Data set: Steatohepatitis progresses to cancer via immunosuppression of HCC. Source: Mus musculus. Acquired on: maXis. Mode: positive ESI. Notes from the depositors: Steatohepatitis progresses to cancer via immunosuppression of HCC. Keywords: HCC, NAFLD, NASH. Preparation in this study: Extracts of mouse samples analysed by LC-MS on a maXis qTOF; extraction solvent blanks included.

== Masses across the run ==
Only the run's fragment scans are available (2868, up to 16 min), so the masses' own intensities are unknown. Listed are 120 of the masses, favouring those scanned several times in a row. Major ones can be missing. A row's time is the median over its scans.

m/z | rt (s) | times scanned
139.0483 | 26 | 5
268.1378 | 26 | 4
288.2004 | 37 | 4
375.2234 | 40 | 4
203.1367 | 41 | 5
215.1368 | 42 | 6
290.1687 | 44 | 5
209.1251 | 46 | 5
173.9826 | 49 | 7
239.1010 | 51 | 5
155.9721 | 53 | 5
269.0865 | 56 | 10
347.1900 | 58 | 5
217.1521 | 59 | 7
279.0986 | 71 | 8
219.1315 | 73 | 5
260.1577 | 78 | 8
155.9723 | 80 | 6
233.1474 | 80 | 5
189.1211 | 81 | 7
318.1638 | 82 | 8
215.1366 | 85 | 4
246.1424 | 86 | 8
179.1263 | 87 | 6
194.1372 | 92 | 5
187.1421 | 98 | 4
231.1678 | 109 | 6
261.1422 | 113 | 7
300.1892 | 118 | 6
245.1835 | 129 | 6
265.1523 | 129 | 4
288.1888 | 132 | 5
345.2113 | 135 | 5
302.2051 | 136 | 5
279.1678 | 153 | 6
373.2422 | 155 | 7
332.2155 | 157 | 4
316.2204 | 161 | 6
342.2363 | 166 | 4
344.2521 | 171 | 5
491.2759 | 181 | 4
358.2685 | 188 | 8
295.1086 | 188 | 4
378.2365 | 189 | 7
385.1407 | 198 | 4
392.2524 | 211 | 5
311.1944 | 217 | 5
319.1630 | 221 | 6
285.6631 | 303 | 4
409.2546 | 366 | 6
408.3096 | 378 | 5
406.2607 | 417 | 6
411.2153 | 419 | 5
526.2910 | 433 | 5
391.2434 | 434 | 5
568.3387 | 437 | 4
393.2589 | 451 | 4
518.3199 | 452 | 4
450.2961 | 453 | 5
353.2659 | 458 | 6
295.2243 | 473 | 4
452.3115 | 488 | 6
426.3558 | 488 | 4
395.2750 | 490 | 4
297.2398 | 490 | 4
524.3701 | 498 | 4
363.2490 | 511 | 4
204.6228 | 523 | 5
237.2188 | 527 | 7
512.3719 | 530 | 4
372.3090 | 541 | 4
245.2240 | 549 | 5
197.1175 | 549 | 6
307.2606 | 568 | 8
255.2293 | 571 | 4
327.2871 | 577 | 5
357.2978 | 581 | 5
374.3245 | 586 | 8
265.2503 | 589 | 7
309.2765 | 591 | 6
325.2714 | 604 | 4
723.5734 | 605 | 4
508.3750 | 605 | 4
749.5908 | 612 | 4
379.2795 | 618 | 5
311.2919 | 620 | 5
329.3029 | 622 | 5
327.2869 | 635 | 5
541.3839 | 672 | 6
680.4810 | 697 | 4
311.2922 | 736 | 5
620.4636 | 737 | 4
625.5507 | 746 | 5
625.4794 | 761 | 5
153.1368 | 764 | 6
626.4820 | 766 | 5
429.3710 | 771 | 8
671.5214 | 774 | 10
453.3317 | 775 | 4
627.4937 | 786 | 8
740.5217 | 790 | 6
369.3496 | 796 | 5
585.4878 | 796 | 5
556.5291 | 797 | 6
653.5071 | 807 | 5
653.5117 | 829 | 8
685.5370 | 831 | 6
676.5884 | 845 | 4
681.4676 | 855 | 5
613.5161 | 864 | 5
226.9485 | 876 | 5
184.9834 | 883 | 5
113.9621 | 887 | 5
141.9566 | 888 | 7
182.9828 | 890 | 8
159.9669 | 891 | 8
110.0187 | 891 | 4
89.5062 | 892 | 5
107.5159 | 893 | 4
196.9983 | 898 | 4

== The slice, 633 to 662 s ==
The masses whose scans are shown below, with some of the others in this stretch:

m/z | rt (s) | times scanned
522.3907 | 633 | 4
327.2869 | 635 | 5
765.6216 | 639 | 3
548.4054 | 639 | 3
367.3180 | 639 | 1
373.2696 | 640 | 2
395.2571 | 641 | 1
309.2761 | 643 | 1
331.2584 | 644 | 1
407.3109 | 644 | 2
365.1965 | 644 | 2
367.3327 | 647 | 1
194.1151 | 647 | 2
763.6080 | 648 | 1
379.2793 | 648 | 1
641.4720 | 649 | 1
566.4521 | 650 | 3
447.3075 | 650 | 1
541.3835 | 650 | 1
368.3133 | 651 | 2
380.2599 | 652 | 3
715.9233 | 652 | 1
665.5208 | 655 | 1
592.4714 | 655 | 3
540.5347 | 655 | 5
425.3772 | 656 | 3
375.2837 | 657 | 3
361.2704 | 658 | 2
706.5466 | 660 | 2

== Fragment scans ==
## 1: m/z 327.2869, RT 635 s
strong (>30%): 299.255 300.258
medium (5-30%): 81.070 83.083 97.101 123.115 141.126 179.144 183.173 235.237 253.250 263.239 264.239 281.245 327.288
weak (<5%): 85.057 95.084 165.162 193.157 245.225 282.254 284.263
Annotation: C20H39O3+; most likely C20H38O3 as [M+H]+. No structure assigned.
Peak assignments:
  81.070: C6H9+
  83.083: C6H11+
  95.084: C7H11+
  97.101: C7H13+
  123.115: C9H15+
  141.126: C9H17O+ loss of C11H22O2
  165.162: C12H21+ loss of C8H18O3
  183.173: C12H23O+ loss of C8H16O2
  235.237: C17H31+ loss of C3H8O3
  245.225: C18H29+
  253.250: C17H33O+ loss of C3H6O2
  281.245: C18H33O2+ loss of C2H6O
  299.255: C18H35O3+ loss of C2H4
  327.288: C20H39O3+ (precursor)
Chance of each structure for C20H38O3 [M+H]+:
  0.25 ethyl 10-oxooctadecanoate, CCCCCCCCC(=O)CCCCCCCCC(=O)OCC
  0.75 something else

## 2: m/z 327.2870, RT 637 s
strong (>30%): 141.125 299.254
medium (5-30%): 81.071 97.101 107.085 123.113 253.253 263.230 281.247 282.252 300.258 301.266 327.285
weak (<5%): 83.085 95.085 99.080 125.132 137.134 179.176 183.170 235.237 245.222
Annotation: C20H39O3+; most likely C20H38O3 as [M+H]+. No structure assigned.
Peak assignments:
  95.085: C7H11+
  97.101: C7H13+
  107.085: C8H11+
  125.132: C9H17+
  141.125: C9H17O+ loss of C11H22O2
  245.222: C18H29+
  253.253: C17H33O+ loss of C3H6O2
  281.247: C18H33O2+ loss of C2H6O
  299.254: C18H35O3+ loss of C2H4
  327.285: C20H39O3+ (precursor)
Chance of each structure for C20H38O3 [M+H]+:
  0.25 ethyl 10-oxooctadecanoate, CCCCCCCCC(=O)CCCCCCCCC(=O)OCC
  0.75 something else

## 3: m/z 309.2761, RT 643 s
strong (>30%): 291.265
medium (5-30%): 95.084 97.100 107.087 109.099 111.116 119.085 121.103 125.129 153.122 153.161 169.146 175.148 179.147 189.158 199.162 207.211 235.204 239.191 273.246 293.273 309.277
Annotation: Ion formula C20H37O2+; adduct and structure open.
Peak assignments:
  95.084: C7H11+
  97.100: C7H13+
  109.099: C8H13+
  111.116: C8H15+ loss of C12H22O2
  119.085: C9H11+
  153.161: C11H21+ loss of C9H16O2
  207.211: C15H27+ loss of C5H10O2
  235.204: C16H27O+ loss of C4H10O
  291.265: C20H35O+ loss of H2O
  309.277: C20H37O2+ (precursor)

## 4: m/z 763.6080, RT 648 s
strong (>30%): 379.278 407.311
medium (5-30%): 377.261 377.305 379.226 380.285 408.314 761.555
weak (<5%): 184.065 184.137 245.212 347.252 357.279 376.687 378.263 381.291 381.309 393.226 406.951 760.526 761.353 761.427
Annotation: Tentatively the lipid PC 34:0 (C42H84NO8P, [M+H]+). The selected precursor is its M+1 isotope peak.

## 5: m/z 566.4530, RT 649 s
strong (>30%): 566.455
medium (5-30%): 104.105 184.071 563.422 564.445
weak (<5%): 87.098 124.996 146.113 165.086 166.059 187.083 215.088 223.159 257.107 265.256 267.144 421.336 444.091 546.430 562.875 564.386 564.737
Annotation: Probably PC O-22:0, C30H64NO6P, as [M+H]+.
Peak assignments:
  104.105: C5H14NO+
  184.071: C5H15NO4P+
  566.455: C30H65NO6P+ (precursor)

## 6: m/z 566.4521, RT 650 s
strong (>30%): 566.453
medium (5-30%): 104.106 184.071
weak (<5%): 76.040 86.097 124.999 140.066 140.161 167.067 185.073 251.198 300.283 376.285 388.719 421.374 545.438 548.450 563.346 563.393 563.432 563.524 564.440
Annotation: Probably PC O-22:0, C30H64NO6P, as [M+H]+.
Peak assignments:
  104.106: C5H14NO+
  124.999: C2H6O4P+
  184.071: C5H15NO4P+
  566.453: C30H65NO6P+ (precursor)

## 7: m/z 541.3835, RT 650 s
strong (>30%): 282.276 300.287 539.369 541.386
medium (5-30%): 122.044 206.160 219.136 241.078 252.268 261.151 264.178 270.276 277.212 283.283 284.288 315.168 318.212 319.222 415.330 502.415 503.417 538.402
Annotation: Best ion formula, uncertain: C34H53O5+. This scan alone may not settle the call.

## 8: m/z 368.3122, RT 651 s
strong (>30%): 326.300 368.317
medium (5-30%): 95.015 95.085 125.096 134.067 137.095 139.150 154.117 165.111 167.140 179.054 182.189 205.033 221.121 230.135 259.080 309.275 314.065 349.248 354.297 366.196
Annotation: Mass differences fit C2H2O to 326.300. By mass alone: 95.085 C7H11+.

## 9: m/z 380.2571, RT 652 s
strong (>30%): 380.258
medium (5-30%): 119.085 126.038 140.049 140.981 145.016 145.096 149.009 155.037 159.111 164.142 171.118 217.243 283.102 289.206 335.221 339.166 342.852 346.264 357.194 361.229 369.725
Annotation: By mass alone: 164.142 C11H18N+, 119.085 C9H11+.

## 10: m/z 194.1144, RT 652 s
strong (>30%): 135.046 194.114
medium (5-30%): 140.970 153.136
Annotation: Best ion formula, uncertain: C11H16NO2+. This scan alone may not settle the call.

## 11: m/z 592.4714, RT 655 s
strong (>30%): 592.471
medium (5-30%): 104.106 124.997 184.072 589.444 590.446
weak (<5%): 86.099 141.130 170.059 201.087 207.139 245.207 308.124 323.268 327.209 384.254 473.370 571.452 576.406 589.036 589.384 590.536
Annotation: Best ion formula, uncertain: C32H67NO6P+.
Peak assignments:
  104.106: C5H14NO+
  124.997: C2H6O4P+
  201.087: C6H18O5P+
  245.207: C14H29O3+
  473.370: C27H54O4P+ loss of C5H13NO2
  592.471: C32H67NO6P+ (precursor)

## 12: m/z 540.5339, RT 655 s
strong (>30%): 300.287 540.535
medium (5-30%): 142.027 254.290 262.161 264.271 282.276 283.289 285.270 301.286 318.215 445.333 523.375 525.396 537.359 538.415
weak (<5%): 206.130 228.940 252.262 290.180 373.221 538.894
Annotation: Best ion formula, uncertain: C34H70NO3+. This scan alone may not settle the call.

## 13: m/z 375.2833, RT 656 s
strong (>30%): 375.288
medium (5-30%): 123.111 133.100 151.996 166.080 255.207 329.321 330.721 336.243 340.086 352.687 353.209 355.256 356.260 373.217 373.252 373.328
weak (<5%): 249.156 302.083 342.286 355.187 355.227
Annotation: Best ion formula, uncertain: C24H39O3+. This scan alone may not settle the call.

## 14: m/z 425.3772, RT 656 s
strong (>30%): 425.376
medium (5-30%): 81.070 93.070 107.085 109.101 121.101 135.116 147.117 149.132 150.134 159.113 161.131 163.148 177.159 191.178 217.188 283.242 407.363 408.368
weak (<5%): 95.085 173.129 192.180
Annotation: Ion formula C30H49O+; adduct and structure open.
Peak assignments:
  81.070: C6H9+
  93.070: C7H9+
  95.085: C7H11+
  107.085: C8H11+
  109.101: C8H13+
  121.101: C9H13+
  135.116: C10H15+
  147.117: C11H15+
  149.132: C11H17+
  161.131: C12H17+
  163.148: C12H19+
  173.129: C13H17+
  191.178: C14H23+
  407.363: C30H47+ loss of H2O
  425.376: C30H49O+ (precursor)
Chance of each structure:
  0.17 Lupenone, C=C(C)C1CCC2(C)CCC3(C)C(CCC4C5(C)CCC(=O)C(C)(C)C5CCC43C)C12 as [M+H]+
  0.07 22-Hydroxy-1-hopanone, CC(C)(O)C1CCC2(C)C1CCC1(C)C2CCC2C3(C)C(=O)CCC(C)(C)C3CCC21C as [M+H-H2O]+
  0.76 something else

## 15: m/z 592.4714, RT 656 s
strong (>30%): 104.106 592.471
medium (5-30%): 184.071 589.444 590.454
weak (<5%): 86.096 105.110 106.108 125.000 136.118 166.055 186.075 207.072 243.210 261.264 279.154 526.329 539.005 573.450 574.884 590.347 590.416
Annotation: Best ion formula, uncertain: C32H67NO6P+.
Peak assignments:
  86.096: C5H12N+
  104.106: C5H14NO+
  184.071: C5H15NO4P+
  243.210: C18H27+
  592.471: C32H67NO6P+ (precursor)

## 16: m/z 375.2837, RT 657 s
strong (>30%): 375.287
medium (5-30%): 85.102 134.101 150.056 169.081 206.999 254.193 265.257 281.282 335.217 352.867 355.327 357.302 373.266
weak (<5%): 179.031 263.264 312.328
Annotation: Best ion formula, uncertain: C24H39O3+. This scan alone may not settle the call.

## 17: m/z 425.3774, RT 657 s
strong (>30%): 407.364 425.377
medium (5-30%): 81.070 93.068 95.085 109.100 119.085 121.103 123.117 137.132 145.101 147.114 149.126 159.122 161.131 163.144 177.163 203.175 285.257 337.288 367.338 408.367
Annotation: Ion formula C30H49O+; adduct and structure open.
Peak assignments:
  81.070: C6H9+
  93.068: C7H9+
  95.085: C7H11+
  109.100: C8H13+
  119.085: C9H11+
  123.117: C9H15+
  137.132: C10H17+
  145.101: C11H13+
  147.114: C11H15+
  161.131: C12H17+
  177.163: C13H21+
  285.257: C21H33+ loss of C9H16O
  337.288: C25H37+ loss of C5H12O
  407.364: C30H47+ loss of H2O
  425.377: C30H49O+ (precursor)

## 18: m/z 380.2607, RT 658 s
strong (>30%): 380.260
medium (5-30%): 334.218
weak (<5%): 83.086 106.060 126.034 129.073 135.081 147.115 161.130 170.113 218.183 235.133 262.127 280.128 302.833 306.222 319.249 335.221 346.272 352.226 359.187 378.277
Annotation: Mass differences fit C2H4 to 352.226, H2S to 346.272, C2H6O to 334.218. By mass alone: 83.086 C6H11+.

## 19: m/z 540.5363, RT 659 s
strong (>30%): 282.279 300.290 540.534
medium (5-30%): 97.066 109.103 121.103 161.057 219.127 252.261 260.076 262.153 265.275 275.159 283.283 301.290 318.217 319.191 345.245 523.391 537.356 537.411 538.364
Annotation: Best ion formula, uncertain: C34H70NO3+. This scan alone may not settle the call.

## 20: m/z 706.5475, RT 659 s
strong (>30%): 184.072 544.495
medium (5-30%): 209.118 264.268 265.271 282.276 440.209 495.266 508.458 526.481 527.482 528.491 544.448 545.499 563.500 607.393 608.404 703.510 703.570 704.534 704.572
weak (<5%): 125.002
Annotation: Mass differences fit C6H10O5 to 544.495, C6H12O6 to 526.481. Candidate ion formulas, none certain: C42H77NO5P+ 0.16.

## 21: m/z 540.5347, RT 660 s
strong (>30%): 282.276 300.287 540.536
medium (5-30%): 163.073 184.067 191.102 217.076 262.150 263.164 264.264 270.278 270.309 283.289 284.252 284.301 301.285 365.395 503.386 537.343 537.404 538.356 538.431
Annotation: Best ion formula, uncertain: C34H70NO3+. This scan alone may not settle the call.

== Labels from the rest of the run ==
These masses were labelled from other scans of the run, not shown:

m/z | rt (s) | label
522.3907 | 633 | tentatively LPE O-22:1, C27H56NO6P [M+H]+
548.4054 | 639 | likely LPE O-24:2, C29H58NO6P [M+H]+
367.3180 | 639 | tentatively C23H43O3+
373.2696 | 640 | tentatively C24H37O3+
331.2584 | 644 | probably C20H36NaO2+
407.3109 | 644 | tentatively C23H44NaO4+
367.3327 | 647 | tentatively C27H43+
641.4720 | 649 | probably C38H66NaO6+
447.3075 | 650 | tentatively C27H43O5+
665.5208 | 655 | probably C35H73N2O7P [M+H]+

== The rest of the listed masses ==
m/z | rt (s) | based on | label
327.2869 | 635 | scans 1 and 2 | probably C20H38O3 [M+H]+
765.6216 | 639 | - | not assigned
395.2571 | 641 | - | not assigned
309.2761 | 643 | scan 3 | C20H37O2+
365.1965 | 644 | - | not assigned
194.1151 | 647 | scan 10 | tentatively C11H16NO2+
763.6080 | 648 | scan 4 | perhaps an isotope peak of C42H85NO8P+
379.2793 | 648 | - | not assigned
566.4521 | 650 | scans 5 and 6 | likely PC O-22:0, C30H64NO6P [M+H]+
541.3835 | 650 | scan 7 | tentatively C34H53O5+
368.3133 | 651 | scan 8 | not assigned
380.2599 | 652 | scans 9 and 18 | not assigned
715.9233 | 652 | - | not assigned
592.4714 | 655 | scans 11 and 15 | tentatively C32H67NO6P+
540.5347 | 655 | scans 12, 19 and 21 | tentatively C34H70NO3+
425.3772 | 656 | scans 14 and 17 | C30H49O+
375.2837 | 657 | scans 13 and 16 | tentatively C24H39O3+
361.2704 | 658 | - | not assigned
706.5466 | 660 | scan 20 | not assigned